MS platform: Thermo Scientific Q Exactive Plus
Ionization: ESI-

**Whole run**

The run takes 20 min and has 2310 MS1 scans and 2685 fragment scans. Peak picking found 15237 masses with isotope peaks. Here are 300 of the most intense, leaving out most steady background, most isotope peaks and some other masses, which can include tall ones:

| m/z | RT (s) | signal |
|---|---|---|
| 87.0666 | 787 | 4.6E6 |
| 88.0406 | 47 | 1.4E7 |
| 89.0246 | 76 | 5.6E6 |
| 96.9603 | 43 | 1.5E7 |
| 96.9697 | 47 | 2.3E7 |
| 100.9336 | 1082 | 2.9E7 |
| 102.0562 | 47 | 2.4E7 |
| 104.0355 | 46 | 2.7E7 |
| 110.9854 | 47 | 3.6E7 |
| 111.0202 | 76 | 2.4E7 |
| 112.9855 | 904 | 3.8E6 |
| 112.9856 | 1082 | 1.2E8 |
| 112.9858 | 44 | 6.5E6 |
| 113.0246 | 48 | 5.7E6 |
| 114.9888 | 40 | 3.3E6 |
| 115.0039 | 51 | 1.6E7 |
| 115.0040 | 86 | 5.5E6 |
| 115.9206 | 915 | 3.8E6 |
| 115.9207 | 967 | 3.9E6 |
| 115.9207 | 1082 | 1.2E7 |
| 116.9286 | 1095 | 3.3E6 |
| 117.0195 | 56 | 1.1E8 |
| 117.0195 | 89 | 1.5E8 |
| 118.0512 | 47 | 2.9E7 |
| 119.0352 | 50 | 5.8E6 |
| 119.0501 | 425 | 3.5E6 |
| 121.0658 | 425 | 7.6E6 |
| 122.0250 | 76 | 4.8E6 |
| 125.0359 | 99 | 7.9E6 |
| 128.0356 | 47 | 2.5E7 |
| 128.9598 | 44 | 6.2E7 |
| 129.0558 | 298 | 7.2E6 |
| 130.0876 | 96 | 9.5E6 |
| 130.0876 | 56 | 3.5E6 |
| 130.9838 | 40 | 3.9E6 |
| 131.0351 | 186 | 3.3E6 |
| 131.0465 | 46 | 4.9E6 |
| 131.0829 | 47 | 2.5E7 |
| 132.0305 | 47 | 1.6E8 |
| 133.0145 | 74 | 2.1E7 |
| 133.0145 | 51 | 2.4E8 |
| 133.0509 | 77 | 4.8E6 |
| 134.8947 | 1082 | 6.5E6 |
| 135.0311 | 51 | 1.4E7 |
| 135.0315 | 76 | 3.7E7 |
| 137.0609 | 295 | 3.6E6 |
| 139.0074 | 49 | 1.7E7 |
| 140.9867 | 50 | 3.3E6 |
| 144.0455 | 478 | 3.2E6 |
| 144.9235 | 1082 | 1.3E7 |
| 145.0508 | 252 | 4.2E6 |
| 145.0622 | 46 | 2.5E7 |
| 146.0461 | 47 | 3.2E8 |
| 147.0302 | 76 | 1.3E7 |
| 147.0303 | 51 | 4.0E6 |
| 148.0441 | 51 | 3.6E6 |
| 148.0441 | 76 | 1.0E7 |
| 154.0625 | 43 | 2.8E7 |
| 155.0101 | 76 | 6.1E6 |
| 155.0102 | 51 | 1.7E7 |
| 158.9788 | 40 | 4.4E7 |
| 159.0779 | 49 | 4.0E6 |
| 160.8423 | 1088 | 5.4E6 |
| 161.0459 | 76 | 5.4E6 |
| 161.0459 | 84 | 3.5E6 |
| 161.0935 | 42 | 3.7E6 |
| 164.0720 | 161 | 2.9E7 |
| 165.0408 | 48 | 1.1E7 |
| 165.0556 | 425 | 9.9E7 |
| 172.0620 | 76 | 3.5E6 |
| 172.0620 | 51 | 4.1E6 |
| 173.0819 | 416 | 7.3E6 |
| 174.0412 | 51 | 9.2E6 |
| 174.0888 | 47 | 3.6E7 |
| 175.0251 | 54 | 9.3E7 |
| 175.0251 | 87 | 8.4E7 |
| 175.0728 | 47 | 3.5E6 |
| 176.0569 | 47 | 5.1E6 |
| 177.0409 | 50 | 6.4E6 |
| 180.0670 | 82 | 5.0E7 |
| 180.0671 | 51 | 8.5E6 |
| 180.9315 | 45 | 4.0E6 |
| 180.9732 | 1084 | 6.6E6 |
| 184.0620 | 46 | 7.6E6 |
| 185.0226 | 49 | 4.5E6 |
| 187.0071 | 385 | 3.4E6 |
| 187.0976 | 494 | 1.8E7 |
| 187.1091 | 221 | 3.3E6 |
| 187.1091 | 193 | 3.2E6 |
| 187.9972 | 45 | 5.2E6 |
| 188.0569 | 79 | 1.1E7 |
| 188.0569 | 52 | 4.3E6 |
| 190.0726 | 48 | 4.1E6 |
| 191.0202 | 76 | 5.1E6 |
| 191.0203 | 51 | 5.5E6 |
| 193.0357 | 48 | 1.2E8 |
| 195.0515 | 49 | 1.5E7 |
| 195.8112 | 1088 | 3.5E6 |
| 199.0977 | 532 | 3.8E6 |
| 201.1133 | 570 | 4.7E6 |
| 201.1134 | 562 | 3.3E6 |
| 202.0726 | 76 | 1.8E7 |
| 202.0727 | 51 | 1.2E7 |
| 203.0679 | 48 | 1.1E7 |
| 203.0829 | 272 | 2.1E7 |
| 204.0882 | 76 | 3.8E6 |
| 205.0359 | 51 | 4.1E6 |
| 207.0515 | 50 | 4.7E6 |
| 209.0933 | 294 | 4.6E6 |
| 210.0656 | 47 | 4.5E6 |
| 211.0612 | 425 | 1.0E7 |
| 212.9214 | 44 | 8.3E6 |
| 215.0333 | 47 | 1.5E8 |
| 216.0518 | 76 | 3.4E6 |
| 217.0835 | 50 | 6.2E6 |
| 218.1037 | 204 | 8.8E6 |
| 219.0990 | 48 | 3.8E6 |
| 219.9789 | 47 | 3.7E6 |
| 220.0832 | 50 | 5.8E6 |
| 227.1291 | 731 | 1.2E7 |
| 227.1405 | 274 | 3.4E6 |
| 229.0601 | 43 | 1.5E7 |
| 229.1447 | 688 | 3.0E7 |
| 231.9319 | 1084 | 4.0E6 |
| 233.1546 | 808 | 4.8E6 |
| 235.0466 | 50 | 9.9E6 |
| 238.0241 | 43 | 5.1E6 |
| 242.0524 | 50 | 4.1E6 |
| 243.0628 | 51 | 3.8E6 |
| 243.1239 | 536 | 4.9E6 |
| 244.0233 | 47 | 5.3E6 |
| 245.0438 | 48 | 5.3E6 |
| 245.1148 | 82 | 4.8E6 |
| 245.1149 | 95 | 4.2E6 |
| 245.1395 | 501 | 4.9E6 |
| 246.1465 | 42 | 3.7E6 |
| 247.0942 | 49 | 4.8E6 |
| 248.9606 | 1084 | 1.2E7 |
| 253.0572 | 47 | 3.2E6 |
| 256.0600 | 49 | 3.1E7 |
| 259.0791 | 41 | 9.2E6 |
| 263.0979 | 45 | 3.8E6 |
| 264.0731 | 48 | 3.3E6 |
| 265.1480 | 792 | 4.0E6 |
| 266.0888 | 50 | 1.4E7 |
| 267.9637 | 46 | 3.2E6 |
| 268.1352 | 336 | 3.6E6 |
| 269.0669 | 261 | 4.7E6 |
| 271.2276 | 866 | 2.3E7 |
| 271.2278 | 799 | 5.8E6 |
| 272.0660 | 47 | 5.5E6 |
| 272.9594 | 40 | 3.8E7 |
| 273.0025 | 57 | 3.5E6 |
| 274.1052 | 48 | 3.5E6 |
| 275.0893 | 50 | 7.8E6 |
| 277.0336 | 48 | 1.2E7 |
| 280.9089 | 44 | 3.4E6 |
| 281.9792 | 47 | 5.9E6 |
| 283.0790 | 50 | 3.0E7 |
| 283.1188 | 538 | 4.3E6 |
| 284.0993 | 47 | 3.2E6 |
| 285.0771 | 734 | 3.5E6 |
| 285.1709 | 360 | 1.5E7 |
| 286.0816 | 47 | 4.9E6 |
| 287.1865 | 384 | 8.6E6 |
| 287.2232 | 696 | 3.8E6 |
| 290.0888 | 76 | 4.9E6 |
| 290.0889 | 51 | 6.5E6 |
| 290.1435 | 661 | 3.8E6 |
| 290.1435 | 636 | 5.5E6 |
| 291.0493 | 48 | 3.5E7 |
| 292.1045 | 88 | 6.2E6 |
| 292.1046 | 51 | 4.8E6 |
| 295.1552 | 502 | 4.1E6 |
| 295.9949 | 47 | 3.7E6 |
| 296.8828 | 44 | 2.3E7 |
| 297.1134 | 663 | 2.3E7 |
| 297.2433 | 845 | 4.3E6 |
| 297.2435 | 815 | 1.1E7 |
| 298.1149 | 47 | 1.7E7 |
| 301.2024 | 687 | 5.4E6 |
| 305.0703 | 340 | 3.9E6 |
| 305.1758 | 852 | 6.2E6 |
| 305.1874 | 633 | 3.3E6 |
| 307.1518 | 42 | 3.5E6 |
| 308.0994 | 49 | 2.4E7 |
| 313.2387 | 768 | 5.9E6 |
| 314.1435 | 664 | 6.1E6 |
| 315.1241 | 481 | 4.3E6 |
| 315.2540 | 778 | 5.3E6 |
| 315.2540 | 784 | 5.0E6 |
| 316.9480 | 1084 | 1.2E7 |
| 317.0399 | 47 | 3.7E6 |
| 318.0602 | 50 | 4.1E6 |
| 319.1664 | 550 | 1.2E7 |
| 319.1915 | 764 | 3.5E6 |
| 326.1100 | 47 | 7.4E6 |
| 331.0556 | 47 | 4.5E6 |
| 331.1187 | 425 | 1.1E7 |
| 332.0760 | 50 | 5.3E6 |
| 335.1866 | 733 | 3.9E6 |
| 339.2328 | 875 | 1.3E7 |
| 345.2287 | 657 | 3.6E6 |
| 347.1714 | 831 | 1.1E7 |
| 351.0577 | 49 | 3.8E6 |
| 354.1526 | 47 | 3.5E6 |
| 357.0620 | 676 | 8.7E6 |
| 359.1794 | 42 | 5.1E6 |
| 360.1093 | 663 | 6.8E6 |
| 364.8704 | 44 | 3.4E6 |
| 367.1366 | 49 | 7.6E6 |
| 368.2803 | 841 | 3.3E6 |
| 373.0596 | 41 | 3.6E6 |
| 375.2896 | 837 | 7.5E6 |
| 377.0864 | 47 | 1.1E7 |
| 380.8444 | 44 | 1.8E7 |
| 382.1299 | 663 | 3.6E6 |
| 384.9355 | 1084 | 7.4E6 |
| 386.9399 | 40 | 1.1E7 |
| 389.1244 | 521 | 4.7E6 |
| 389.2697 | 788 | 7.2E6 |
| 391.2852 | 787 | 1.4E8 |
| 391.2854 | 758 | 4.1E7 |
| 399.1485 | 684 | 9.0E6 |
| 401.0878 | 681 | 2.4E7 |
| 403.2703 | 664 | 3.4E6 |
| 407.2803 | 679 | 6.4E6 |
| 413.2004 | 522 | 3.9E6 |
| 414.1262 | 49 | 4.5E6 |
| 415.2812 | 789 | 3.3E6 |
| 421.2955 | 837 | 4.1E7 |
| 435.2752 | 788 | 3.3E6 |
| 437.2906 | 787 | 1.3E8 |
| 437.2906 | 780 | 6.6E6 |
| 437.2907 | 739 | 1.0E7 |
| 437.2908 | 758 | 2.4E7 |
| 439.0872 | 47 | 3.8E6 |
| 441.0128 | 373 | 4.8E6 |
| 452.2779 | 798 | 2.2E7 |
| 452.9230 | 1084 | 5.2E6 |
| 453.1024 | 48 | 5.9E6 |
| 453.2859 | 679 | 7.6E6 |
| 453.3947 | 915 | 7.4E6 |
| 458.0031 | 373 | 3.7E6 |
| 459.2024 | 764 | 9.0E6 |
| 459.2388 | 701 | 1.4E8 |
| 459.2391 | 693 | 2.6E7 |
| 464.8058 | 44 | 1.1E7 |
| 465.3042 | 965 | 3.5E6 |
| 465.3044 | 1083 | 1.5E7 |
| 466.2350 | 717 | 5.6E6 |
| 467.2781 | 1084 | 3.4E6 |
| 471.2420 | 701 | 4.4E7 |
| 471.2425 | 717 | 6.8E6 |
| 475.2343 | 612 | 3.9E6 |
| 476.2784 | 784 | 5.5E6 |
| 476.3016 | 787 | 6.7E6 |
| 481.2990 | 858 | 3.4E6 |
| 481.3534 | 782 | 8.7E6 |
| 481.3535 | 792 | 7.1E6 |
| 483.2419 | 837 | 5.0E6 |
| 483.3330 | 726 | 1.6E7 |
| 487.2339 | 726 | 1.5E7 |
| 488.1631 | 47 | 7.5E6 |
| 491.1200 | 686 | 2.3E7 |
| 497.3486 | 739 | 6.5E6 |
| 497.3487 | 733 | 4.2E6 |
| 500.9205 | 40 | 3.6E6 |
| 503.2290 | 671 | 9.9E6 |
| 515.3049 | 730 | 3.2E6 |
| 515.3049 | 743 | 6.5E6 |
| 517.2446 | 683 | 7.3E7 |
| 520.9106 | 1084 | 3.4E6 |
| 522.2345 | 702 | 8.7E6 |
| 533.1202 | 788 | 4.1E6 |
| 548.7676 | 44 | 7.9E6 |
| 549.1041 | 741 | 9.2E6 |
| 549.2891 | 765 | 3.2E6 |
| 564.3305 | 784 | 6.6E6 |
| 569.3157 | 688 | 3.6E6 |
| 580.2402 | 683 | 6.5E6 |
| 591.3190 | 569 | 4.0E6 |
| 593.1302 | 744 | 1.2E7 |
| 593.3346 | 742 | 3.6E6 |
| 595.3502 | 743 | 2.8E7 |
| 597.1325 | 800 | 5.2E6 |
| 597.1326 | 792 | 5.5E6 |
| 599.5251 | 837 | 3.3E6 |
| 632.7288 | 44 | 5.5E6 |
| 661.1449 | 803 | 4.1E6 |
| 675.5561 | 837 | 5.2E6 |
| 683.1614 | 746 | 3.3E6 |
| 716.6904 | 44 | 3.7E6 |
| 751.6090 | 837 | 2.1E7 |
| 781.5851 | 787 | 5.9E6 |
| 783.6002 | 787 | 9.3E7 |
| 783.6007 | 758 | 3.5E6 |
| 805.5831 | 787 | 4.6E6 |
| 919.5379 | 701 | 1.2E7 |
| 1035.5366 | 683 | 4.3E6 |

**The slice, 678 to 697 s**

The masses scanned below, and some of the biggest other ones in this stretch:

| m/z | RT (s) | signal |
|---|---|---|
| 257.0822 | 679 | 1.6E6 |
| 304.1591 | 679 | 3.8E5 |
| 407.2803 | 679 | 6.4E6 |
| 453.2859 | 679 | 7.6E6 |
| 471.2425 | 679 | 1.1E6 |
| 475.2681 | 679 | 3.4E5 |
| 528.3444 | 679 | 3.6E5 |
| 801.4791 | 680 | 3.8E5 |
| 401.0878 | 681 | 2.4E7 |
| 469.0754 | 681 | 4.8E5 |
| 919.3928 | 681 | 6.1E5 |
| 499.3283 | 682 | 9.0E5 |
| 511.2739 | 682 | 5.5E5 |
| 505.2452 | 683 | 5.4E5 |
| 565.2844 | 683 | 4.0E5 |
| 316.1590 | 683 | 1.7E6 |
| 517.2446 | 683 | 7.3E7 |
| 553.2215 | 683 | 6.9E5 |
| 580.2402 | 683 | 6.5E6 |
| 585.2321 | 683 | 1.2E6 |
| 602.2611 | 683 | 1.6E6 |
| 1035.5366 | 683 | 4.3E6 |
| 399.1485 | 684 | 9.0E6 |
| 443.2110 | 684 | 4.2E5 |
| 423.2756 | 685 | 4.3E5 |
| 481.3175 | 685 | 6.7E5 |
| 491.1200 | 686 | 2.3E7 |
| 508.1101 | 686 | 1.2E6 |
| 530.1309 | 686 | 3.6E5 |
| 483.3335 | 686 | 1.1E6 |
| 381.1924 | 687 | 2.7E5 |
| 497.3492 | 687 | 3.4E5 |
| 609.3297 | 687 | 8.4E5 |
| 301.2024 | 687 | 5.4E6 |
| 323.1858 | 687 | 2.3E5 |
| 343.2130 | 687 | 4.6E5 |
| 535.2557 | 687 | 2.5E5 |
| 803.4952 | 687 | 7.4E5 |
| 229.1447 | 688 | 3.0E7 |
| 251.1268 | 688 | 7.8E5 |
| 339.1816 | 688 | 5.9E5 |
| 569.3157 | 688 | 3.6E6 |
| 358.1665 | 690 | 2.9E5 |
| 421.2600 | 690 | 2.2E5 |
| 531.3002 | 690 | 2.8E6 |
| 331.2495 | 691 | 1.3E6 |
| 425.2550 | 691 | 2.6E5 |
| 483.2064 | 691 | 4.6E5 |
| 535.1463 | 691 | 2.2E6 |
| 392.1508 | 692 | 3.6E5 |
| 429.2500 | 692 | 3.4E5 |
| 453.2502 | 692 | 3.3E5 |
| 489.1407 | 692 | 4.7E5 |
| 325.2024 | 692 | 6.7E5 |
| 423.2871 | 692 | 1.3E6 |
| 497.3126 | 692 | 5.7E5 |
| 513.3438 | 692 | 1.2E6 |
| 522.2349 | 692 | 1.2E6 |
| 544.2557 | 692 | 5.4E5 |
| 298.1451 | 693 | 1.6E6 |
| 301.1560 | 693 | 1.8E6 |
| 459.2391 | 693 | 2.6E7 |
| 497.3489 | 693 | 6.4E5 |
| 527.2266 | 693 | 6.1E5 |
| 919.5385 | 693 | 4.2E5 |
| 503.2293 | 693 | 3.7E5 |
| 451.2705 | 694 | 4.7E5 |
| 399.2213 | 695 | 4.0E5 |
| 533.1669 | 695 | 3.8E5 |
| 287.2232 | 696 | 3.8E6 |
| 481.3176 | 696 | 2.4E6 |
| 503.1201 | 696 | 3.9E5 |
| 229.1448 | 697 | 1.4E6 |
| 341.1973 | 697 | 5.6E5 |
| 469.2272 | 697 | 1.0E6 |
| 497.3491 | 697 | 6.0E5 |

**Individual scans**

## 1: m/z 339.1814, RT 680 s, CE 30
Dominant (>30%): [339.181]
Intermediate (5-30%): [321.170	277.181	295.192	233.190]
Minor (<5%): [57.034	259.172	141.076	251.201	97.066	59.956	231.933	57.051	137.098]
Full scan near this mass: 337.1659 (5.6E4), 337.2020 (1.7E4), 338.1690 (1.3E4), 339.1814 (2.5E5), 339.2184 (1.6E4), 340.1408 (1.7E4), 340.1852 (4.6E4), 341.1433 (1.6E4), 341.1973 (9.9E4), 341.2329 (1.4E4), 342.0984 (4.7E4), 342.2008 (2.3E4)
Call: C18H27O6-; most likely C18H28O6 as [M-H]-. No structure assigned.
Peaks: 339.181 C18H27O6- precursor; 321.170 C18H25O5- (H2O lost); 295.192 C17H27O4- (CO2 lost); 277.181 C17H25O3- (CH2O3 lost); 251.201 C16H27O2- (C2O4 lost); 233.190 C16H25O-; 137.098 C9H13O-; 97.066 C6H9O-; 57.034 C3H5O-

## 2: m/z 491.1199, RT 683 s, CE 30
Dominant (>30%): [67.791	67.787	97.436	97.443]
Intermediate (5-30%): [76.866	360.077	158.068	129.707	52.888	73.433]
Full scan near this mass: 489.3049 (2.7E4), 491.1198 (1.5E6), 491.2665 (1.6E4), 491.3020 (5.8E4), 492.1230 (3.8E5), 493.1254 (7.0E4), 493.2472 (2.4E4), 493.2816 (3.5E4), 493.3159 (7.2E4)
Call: Ion formula C23H23O12-; adduct and structure open. A better scan would help confirm this. Much of the strong signal is not assigned to this ion.

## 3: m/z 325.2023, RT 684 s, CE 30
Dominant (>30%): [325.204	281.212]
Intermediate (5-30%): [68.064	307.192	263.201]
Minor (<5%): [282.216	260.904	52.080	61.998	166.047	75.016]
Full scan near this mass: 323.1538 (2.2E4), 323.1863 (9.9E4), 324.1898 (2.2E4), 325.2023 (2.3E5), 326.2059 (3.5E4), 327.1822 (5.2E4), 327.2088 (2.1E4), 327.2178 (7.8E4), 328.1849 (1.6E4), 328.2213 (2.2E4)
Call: Ion formula C18H29O5-; adduct and structure open.
Candidates for C18H30O5 [M-H]-, with the chance of each: Gloeosporone, CCCCCC1CCCCCC2CC(=O)C(O)(CCC(=O)O1)O2: 20%; none of these: 80%
Peaks: 325.204 C18H29O5- precursor; 307.192 C18H27O4- (H2O lost); 281.212 C17H29O3- (CO2 lost); 263.201 C17H27O2- (CH2O3 lost)

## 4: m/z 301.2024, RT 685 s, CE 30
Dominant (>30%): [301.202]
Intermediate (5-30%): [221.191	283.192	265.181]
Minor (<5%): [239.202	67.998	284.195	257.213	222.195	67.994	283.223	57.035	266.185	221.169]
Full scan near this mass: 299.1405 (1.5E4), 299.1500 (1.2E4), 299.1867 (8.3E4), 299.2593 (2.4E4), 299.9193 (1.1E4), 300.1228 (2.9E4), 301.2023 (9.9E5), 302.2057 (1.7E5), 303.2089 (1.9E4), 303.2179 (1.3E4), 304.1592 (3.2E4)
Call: Tentatively xi-8-Hydroxyhexadecanedioic acid, O=C(O)CCCCCCCC(O)CCCCCCC(=O)O or a related isomer (C16H30O5, [M-H]-). Class: Fatty Acyls.
Candidates for C16H30O5 [M-H]-, with the chance of each: xi-8-Hydroxyhexadecanedioic acid, O=C(O)CCCCCCCC(O)CCCCCCC(=O)O: 34%; xi-7-Hydroxyhexadecanedioic acid, O=C(O)CCCCCCCCC(O)CCCCCC(=O)O: 8%; 5-hydroxyhexadecanedioic acid, O=C(O)CCCCCCCCCCC(O)CCCC(=O)O: 5%; none of these: 53%
Peaks: 301.202 C16H29O5- precursor; 283.192 C16H27O4- (H2O lost); 265.181 C16H25O3- (2 H2O lost); 257.213 C15H29O3- (CO2 lost); 239.202 C15H27O2- (CH2O3 lost); 221.191 C15H25O- (CH4O4 lost); 57.035 C3H5O-

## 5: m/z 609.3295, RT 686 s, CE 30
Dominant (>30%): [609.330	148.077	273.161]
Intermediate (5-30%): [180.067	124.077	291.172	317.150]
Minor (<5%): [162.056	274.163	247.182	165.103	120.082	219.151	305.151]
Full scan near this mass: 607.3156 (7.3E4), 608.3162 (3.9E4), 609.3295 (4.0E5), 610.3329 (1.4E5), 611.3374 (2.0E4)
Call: Formula candidates: C33H45N4O7- 0.12. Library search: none.

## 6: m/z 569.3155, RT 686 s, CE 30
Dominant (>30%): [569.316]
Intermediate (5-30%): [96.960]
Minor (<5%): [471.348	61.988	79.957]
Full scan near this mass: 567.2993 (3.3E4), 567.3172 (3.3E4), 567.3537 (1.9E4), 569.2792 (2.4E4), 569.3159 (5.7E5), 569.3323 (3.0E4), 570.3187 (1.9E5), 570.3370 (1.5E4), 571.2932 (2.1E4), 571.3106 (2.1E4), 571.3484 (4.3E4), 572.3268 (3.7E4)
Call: Ion formula probably C30H47O10-. What was isolated is the M+2 isotope of that ion.

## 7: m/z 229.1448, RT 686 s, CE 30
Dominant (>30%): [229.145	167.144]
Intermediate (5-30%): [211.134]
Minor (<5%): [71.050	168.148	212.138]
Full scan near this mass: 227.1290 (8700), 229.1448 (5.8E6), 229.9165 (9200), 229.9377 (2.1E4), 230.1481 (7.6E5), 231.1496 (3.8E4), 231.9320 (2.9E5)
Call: Ion formula C12H21O4-; adduct and structure open. Class: Fatty Acyls.
Peaks: 229.145 C12H21O4- precursor; 211.134 C12H19O3- (H2O lost); 167.144 C11H19O- (CH2O3 lost); 71.050 C4H7O-

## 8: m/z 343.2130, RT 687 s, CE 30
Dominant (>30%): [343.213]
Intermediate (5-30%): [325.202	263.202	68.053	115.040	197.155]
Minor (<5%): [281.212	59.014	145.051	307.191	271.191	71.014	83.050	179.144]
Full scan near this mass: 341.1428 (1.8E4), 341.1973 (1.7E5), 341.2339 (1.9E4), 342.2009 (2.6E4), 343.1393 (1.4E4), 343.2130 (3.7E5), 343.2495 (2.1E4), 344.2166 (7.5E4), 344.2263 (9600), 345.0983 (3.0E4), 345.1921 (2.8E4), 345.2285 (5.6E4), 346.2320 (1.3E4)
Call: Tentatively the lipid FA 18:2;O4 (C18H32O6, [M-H]-).
Peaks: 343.213 C18H31O6- precursor; 325.202 C18H29O5- (H2O lost); 307.191 C18H27O4- (2 H2O lost); 281.212 C17H29O3- (CH2O3 lost); 271.191 C15H27O4- (C3H4O2 lost); 263.202 C17H27O2- (CH4O4 lost); 197.155 C12H21O2-; 179.144 C12H19O-; 145.051 C6H9O4-; 115.040 C5H7O3-; 83.050 C5H7O-; 71.014 C3H3O2-; 59.014 C2H3O2-

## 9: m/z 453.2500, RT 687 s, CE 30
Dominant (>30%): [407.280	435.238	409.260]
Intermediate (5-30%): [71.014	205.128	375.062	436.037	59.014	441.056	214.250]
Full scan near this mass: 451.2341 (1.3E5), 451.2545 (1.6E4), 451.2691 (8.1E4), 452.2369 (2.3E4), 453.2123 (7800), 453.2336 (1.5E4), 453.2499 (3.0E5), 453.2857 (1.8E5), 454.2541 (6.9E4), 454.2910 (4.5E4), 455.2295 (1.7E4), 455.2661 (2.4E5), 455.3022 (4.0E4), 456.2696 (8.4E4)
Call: Precursor loses H2O to 435.238, CO2 to 409.260. Formula: undetermined. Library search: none.

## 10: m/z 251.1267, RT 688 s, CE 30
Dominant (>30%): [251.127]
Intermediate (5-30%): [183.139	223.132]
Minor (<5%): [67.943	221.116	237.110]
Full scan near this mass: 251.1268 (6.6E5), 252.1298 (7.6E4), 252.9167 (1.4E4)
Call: C12H20NaO4-; most likely C12H22O4 as [M+Na-2H]-. No structure assigned. This ion alone may not settle the call.
Peaks: 251.127 C12H20NaO4- precursor; 237.110 C11H18NaO4- (CH2 lost); 223.132 C11H20NaO3- (CO lost); 221.116 C11H18NaO3- (CH2O lost); 183.139 C11H19O2- (CHNaO2 lost)

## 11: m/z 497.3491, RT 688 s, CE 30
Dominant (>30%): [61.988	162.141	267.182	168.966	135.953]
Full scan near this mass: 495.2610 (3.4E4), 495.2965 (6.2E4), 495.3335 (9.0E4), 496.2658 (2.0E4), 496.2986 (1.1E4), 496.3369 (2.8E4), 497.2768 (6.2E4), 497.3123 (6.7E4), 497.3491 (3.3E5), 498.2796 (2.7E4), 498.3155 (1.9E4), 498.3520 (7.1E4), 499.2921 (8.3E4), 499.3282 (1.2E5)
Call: Ion formula probably C28H49O7-. A better scan would help confirm this.

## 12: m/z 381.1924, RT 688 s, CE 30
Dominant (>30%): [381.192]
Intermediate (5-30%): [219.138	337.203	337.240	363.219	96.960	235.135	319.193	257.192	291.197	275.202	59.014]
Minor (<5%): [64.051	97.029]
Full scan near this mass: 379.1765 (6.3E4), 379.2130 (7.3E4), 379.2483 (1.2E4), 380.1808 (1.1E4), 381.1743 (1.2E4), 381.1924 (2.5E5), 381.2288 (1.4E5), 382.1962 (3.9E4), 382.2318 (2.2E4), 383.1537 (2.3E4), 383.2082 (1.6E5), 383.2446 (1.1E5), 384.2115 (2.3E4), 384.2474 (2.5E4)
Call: Precursor loses CO2 to 337.203, C6H10O4 to 235.135, C6H10O5 to 219.138. Formula: undetermined. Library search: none.

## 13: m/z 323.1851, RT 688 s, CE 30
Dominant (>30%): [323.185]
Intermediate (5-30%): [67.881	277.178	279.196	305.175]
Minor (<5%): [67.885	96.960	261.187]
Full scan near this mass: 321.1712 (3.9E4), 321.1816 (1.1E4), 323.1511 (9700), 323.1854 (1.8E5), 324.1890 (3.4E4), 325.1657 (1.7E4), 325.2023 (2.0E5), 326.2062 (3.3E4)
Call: Ion formula probably C16H28NaO5-. This ion alone may not settle the call.

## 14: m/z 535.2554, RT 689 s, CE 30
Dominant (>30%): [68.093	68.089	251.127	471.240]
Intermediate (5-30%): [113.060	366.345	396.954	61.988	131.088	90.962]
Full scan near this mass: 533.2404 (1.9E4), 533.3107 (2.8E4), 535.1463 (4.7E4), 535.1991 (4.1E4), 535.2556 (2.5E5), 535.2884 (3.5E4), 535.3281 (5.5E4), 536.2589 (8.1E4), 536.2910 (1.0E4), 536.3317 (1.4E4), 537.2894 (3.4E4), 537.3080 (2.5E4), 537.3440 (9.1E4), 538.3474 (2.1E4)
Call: Ion formula probably C26H38F3O8-. This ion alone may not settle the call.

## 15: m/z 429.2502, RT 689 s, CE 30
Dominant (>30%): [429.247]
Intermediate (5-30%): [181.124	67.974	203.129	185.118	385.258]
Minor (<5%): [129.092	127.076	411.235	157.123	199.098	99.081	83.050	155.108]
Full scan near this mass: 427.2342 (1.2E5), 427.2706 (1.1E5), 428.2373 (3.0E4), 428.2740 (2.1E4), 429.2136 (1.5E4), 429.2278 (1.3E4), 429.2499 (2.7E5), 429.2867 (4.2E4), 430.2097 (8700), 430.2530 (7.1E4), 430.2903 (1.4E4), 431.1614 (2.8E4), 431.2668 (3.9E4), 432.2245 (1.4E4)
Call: Ion formula probably C22H37O8-.
Peaks: 429.247 C22H37O8- precursor; 385.258 C21H37O6- (CO2 lost); 203.129 C10H19O4-; 199.098 C10H15O4-; 185.118 C10H17O3-; 181.124 C11H17O2-; 157.123 C9H17O2-; 155.108 C9H15O2-; 129.092 C7H13O2-; 127.076 C7H11O2-; 99.081 C6H11O-; 83.050 C5H7O-

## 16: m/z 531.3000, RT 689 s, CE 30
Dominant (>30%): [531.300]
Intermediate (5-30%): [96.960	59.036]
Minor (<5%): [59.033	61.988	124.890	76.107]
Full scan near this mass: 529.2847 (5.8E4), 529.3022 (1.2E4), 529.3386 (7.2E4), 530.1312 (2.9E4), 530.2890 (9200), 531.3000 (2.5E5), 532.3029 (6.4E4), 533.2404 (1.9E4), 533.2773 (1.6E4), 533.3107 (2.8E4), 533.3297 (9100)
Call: C27H47O8S-; most likely C27H48O8S as [M-H]-. No structure assigned. Class: Steroids and steroid derivatives.
Candidates for C27H48O8S [M-H]-, with the chance of each: CC(C)C(O)CCC(C)C1CC(OS(=O)(=O)O)C2C3CC(O)C4(O)CC(O)CCC4(C)C3CCC12C: 15%; 5b-Cyprinol sulfate, CC(CCCC(CO)COS(=O)(=O)O)C1CCC2C3C(O)CC4CC(O)CCC4(C)C3CC(O)C12C: 9%; CC(C)CCCC(C)C1C(OS(=O)(=O)O)C(O)C2C3CC(O)C4(O)CC(O)CCC4(C)C3CCC21C: 7%; CC(CCCC(C)C1CC(O)C2C3CC(O)C4(O)CC(O)CCC4(C)C3CCC12C)COS(=O)(=O)O: 4%; CC(CO)CCCC(C)C1CC(OS(=O)(=O)O)C2C3CC(O)C4(O)CC(O)CCC4(C)C3CCC12C: 4%; none of these: 61%
Peaks: 531.300 C27H47O8S- precursor; 96.960 HO4S-

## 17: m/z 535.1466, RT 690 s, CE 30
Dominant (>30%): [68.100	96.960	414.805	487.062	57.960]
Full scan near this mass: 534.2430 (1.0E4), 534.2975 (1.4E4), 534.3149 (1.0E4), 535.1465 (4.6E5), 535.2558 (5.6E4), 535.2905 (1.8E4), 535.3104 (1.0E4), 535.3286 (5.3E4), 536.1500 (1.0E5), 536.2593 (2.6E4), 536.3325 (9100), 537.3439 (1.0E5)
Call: Ion formula probably C25H27O13-. A better scan would help confirm this.

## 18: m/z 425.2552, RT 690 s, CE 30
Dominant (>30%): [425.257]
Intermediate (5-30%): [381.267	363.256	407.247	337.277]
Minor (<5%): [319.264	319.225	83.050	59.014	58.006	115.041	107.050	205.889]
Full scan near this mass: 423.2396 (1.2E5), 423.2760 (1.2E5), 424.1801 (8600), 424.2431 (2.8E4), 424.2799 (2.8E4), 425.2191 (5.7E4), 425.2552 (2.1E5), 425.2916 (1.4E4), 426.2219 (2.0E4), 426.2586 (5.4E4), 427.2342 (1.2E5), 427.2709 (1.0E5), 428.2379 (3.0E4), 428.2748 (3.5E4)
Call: Ion formula C23H37O7-; adduct and structure open.

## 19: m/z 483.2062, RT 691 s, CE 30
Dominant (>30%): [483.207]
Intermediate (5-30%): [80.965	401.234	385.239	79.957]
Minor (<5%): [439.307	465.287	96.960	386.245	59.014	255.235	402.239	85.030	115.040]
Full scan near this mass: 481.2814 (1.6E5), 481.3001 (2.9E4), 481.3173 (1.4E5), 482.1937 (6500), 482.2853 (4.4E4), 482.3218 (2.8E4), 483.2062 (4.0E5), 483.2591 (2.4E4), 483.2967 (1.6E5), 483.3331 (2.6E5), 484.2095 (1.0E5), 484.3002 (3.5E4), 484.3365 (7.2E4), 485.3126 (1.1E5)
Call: Ion formula probably C24H35O8S-. The spectrum may be mixed.
Peaks: 483.207 C24H35O8S- precursor; 401.234 C24H33O5- (H2O3S lost); 385.239 C24H33O4- (H2O4S lost); 115.040 C5H7O3-; 96.960 HO4S-; 85.030 C4H5O2-; 80.965 HO3S-; 59.014 C2H3O2-

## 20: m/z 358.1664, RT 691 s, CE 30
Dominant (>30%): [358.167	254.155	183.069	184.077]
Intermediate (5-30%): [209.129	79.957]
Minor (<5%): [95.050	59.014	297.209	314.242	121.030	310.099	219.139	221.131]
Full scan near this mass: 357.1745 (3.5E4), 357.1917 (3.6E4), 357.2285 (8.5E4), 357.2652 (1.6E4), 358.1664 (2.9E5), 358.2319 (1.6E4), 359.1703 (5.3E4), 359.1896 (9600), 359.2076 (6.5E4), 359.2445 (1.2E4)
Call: Ion formula probably C20H24NO5-.
Peaks: 358.167 C20H24NO5- precursor; 254.155 C17H20NO-; 219.139 C14H19O2-; 184.077 C12H10NO-; 183.069 C12H9NO-•; 121.030 C7H5O2-; 95.050 C6H7O-; 59.014 C2H3O2-

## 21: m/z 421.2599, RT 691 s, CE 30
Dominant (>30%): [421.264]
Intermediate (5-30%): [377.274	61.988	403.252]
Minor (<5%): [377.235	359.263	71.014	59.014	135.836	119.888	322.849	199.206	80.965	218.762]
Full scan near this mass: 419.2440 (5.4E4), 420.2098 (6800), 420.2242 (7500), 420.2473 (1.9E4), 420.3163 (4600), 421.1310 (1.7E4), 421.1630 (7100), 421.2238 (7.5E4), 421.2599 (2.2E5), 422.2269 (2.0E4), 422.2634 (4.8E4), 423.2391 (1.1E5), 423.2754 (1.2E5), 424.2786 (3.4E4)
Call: Formula: undetermined. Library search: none.

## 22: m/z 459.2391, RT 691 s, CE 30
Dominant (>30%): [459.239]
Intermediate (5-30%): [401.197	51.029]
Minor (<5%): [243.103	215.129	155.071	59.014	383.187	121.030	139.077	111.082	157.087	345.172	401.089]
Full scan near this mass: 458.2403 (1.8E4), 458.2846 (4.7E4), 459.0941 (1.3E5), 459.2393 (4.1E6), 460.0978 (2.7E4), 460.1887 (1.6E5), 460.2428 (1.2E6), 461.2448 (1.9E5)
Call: Ion formula probably C26H35O7-.
Peaks: 459.239 C26H35O7- precursor; 401.197 C23H29O6- (C3H6O lost); 383.187 C23H27O5- (C3H8O2 lost); 345.172 C20H25O5-; 243.103 C15H15O3-; 215.129 C11H19O4-; 157.087 C8H13O3-; 155.071 C8H11O3-; 139.077 C8H11O2-; 121.030 C7H5O2-; 111.082 C7H11O-; 59.014 C2H3O2-

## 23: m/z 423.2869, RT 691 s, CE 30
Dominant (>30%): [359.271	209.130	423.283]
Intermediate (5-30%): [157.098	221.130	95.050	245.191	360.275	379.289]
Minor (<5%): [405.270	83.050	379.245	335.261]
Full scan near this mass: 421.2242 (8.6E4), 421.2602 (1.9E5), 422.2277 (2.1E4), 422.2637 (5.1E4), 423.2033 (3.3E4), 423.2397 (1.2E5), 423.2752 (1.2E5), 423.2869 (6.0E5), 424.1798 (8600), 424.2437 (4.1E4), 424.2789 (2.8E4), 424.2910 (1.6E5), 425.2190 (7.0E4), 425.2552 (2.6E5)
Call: The ion is best explained as C23H39N2O5-.
Peaks: 423.283 C23H39N2O5- precursor; 359.271 C22H35N2O2- (CH2O2 + H2O lost); 245.191 C17H25O-; 221.130 C12H17N2O2-; 209.130 C11H17N2O2-; 157.098 C7H13N2O2-; 95.050 C6H7O-

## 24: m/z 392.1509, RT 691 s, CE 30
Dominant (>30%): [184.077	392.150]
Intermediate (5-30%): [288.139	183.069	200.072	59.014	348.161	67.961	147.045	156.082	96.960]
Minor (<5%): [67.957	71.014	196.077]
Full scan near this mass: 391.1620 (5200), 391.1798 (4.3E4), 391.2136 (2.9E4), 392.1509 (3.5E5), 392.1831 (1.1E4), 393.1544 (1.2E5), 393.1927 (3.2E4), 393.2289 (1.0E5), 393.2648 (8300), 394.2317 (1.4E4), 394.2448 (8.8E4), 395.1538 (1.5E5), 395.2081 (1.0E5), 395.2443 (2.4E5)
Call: Ion formula probably C23H22NO5-.
Peaks: 392.150 C23H22NO5- precursor; 348.161 C22H22NO3- (CO2 lost); 288.139 C20H18NO-; 200.072 C12H10NO2-; 196.077 C13H10NO-; 184.077 C12H10NO-; 183.069 C12H9NO-•; 156.082 C11H10N-; 147.045 C9H7O2-; 71.014 C3H3O2-; 59.014 C2H3O2-

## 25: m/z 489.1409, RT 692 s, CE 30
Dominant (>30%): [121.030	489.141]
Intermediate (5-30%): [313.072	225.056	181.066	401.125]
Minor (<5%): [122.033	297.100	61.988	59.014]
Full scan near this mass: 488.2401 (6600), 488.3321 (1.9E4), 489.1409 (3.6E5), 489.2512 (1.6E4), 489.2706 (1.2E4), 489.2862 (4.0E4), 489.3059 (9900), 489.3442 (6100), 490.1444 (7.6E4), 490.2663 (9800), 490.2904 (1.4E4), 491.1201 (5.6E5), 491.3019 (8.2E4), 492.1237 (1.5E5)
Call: Ion formula C24H25O11-; adduct and structure open.
Candidates for C24H26O11 [M-H]-, with the chance of each: O=C(OCCO)c1ccc(C(=O)OCCOC(=O)c2ccc(C(=O)OCCOCCO)cc2)cc1: 13%; none of these: 87%
Peaks: 489.141 C24H25O11- precursor; 401.125 C21H21O8- (C3H4O3 lost); 313.072 C17H13O6-; 225.056 C14H9O3-; 181.066 C13H9O-; 121.030 C7H5O2-

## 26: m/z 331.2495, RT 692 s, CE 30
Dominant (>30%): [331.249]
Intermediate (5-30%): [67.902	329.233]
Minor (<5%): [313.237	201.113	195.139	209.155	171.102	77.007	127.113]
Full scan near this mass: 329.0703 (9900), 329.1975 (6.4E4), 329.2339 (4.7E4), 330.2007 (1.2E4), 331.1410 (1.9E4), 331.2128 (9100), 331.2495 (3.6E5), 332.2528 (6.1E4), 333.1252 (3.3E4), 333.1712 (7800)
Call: Ion formula C18H35O5-; adduct and structure open.

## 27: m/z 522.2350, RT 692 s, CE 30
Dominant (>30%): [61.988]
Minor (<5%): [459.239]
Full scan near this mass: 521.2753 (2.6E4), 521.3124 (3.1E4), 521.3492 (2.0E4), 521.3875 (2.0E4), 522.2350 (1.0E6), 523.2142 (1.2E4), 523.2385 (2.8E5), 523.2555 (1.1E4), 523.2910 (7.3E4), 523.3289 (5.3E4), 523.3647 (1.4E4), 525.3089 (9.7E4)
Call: Appears at about the same time as scan 22, and the two masses fit one molecule, C26H36O7, as [M-H]- there and [M+NO3]- here. So this ion is probably C26H36NO10-.

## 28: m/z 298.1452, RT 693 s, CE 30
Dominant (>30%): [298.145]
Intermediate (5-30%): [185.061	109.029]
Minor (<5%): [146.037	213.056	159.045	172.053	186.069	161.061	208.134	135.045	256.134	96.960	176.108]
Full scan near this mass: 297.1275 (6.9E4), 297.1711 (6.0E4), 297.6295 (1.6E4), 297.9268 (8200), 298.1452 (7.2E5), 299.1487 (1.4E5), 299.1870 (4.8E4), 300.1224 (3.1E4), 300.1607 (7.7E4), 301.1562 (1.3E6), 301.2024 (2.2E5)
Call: Tentatively O=C(C=CC=CC=Cc1ccc(O)c(O)c1)N1CCCCC1 (C18H21NO3, [M-H]-).
Candidates for C18H21NO3 [M-H]-, with the chance of each: O=C(C=CC=CC=Cc1ccc(O)c(O)c1)N1CCCCC1: 53%; none of these: 47%
Peaks: 298.145 C18H20NO3- precursor; 256.134 C16H18NO2- (C2H2O lost); 213.056 C13H9O3- (C5H11N lost); 186.069 C12H10O2-•; 185.061 C12H9O2-; 176.108 C11H14NO-; 172.053 C11H8O2-•; 161.061 C10H9O2-; 159.045 C10H7O2-; 146.037 C9H6O2-•; 135.045 C8H7O2-; 109.029 C6H5O2-

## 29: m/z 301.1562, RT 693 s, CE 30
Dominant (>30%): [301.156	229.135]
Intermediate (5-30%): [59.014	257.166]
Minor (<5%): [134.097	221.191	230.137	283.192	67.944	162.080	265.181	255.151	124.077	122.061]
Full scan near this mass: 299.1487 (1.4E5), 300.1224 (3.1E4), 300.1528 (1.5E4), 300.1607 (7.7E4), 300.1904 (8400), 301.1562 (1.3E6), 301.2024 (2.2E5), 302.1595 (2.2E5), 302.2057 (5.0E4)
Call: C17H21N2O3-; most likely C17H22N2O3 as [M-H]-. No structure assigned. Class: Tetrapyrroles and derivatives.
Candidates for C17H22N2O3 [M-H]-, with the chance of each: CCC1=C(C)C(=O)NC1=Cc1[nH]c(C)c(CCC(=O)O)c1C: 6%; CCC1=C(CC)C(=Cc2[nH]cc(CCC(=O)O)c2C)NC1=O: 4%; CCC1=C(C)C(=O)NC1=Cc1cc(C)c(CCCC(=O)O)[nH]1: 4%; none of these: 86%
Peaks: 301.156 C17H21N2O3- precursor; 257.166 C16H21N2O- (CO2 lost); 229.135 C14H17N2O- (C3H4O2 lost); 134.097 C9H12N-; 59.014 C2H3O2-

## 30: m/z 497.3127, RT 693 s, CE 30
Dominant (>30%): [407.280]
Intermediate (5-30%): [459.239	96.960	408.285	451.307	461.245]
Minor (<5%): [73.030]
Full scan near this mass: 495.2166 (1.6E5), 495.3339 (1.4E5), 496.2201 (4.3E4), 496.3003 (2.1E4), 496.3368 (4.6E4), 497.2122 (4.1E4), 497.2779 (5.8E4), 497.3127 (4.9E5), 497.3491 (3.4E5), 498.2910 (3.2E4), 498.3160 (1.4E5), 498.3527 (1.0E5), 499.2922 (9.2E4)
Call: Ion formula C27H45O8-; adduct and structure open. Class: Steroids and steroid derivatives.
Peaks: 451.307 C26H43O6- (CH2O2 lost); 407.280 C24H39O5- (C3H6O3 lost)

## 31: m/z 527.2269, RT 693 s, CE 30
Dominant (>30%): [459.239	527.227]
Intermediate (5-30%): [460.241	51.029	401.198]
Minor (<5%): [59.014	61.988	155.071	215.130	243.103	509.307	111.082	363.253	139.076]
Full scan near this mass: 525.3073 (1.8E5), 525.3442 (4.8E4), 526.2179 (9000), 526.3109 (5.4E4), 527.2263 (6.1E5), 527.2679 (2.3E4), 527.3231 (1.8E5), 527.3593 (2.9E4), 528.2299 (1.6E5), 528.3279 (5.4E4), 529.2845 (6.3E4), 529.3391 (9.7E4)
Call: Comes out with scan 22, and the two masses fit one molecule, C26H36O7, as [M-H]- there and [M-H+HCOONa]- here. That would make the ion C27H36NaO9-.
Peaks: 527.227 C27H36NaO9- precursor; 459.239 C26H35O7- (CHNaO2 lost); 401.198 C23H29O6-; 59.014 C2H3O2-

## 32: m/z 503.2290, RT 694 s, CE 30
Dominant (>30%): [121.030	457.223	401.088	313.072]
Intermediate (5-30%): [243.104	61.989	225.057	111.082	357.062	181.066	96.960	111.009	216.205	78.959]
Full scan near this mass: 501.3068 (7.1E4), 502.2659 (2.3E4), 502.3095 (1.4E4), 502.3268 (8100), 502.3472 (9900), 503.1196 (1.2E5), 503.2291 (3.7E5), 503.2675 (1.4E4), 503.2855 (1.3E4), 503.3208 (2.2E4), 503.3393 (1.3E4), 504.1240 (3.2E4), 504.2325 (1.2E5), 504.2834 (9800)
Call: Ion formula probably C27H35O9-.
Peaks: 457.223 C26H33O7- (CH2O2 lost); 313.072 C17H13O6-; 243.104 C15H15O3-; 181.066 C13H9O-; 121.030 C7H5O2-; 111.082 C7H11O-; 111.009 C5H3O3-

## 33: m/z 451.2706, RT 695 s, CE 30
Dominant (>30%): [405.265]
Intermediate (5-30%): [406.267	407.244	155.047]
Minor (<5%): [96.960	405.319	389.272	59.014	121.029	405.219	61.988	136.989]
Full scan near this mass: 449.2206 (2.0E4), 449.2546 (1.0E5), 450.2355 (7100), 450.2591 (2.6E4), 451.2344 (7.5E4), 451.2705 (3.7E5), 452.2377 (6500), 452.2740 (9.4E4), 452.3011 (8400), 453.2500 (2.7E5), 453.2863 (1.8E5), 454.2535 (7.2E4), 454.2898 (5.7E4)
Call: Ion formula C25H39O7-; adduct and structure open. Class: Steroids and steroid derivatives. This ion alone may not settle the call.
Peaks: 407.244 C23H35O6- (C2H4O lost); 405.265 C24H37O5- (CH2O2 lost)

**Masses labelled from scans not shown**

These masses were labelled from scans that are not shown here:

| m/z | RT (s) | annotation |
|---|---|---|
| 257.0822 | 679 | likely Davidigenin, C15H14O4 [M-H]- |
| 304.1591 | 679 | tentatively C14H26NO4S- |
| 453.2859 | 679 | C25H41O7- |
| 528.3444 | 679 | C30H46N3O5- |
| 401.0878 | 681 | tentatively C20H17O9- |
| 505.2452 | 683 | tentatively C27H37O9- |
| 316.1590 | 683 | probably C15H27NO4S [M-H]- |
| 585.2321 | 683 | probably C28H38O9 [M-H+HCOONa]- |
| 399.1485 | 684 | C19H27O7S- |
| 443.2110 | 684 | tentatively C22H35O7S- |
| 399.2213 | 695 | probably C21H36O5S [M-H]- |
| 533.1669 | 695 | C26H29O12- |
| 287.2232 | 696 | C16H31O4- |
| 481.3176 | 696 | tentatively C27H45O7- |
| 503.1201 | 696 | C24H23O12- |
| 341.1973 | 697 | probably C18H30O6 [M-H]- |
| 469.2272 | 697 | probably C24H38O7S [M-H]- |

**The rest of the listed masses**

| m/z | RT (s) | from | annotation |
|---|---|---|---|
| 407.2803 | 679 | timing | probably [M-H]- of the molecule that gives 453.2859 (C24H40O5) |
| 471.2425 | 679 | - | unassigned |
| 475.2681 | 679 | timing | probably [M-H+HCOONa]- of the molecule that gives 453.2859 (C24H40O5) |
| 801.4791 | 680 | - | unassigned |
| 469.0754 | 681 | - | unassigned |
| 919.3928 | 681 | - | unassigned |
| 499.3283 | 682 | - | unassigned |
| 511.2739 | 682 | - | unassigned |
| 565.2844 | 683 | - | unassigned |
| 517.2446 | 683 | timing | probably [M-H]- of the molecule that gives 585.2321 (C28H38O9) |
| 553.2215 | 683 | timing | probably [M+Cl]- of the molecule that gives 585.2321 (C28H38O9) |
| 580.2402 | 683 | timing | probably [M+NO3]- of the molecule that gives 585.2321 (C28H38O9) |
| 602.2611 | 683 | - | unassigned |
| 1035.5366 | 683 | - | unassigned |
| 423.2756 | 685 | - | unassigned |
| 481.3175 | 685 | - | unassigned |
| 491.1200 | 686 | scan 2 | probably C23H23O12- (the spectrum may be mixed) |
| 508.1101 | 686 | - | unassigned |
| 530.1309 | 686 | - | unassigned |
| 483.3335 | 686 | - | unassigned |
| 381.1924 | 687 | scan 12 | unassigned |
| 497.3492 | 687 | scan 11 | tentatively C28H49O7- |
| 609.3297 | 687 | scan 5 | unassigned |
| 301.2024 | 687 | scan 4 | tentatively xi-8-Hydroxyhexadecanedioic acid or an isomer, C16H30O5 [M-H]- |
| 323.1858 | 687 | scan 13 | tentatively C16H28NaO5- |
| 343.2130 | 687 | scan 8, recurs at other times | tentatively FA 18:2;O4, C18H32O6 [M-H]- (perhaps background, or a peak's tail) |
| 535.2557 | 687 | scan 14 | tentatively C26H38F3O8- |
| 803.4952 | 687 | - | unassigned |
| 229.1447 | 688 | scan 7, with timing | probably [M-H]- of the molecule that gives 251.1268 (C12H22O4) |
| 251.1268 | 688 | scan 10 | probably C12H22O4 [M+Na-2H]- |
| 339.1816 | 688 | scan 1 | probably C18H28O6 [M-H]- |
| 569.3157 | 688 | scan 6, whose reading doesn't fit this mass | unassigned |
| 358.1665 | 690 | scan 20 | tentatively C20H24NO5- |
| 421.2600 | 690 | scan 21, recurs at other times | unassigned (perhaps background, or a peak's tail) |
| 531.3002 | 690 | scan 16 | probably C27H48O8S [M-H]- |
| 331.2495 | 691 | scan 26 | probably C18H35O5- |
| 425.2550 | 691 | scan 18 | probably C23H37O7- |
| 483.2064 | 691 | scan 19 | tentatively C24H35O8S- (the spectrum may be mixed) |
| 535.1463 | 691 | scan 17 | tentatively C25H27O13- |
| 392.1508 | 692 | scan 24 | tentatively C23H22NO5- |
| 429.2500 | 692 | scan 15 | tentatively C22H37O8- |
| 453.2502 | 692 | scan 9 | unassigned |
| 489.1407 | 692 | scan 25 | C24H25O11- |
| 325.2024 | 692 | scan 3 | C18H29O5- |
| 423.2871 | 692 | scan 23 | C23H39N2O5- |
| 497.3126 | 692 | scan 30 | C27H45O8- |
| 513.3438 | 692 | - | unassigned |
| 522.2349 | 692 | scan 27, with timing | probably [M+NO3]- of the molecule that gives 459.2391 (tentatively C26H36O7) |
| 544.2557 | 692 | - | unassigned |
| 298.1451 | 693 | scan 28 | tentatively O=C(C=CC=CC=Cc1ccc(O)c(O)c1)N1CCCCC1, C18H21NO3 [M-H]- |
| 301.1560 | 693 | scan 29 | probably C17H22N2O3 [M-H]- |
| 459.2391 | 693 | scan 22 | tentatively C26H35O7-, which with 522.2349 and 527.2266 fits [M-H]- of C26H36O7 |
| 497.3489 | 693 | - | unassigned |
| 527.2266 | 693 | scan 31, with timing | probably [M-H+HCOONa]- of the molecule that gives 459.2391 (tentatively C26H36O7) |
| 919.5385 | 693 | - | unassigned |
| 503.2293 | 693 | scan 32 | tentatively C27H35O9- |
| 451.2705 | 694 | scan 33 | probably C25H39O7- |
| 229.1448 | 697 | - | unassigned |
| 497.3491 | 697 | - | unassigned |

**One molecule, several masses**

- At 679 s, 3 masses probably come from one molecule, C24H40O5: 453.2859 [M+HCOO]-, 407.2803 [M-H]- and 475.2681 [M-H+HCOONa]-.
- At 683 s, 4 masses probably come from one molecule, C28H38O9: 585.2321 [M-H+HCOONa]-, 517.2446 [M-H]-, 553.2215 [M+Cl]- and 580.2402 [M+NO3]-.
- At 688 s, 2 masses probably come from one molecule, C12H22O4: 251.1268 [M+Na-2H]- and 229.1447 [M-H]-.
- At 693 s, 3 masses probably come from one molecule, C26H36O7: 459.2391 [M-H]-, 522.2349 [M+NO3]- and 527.2266 [M-H+HCOONa]-.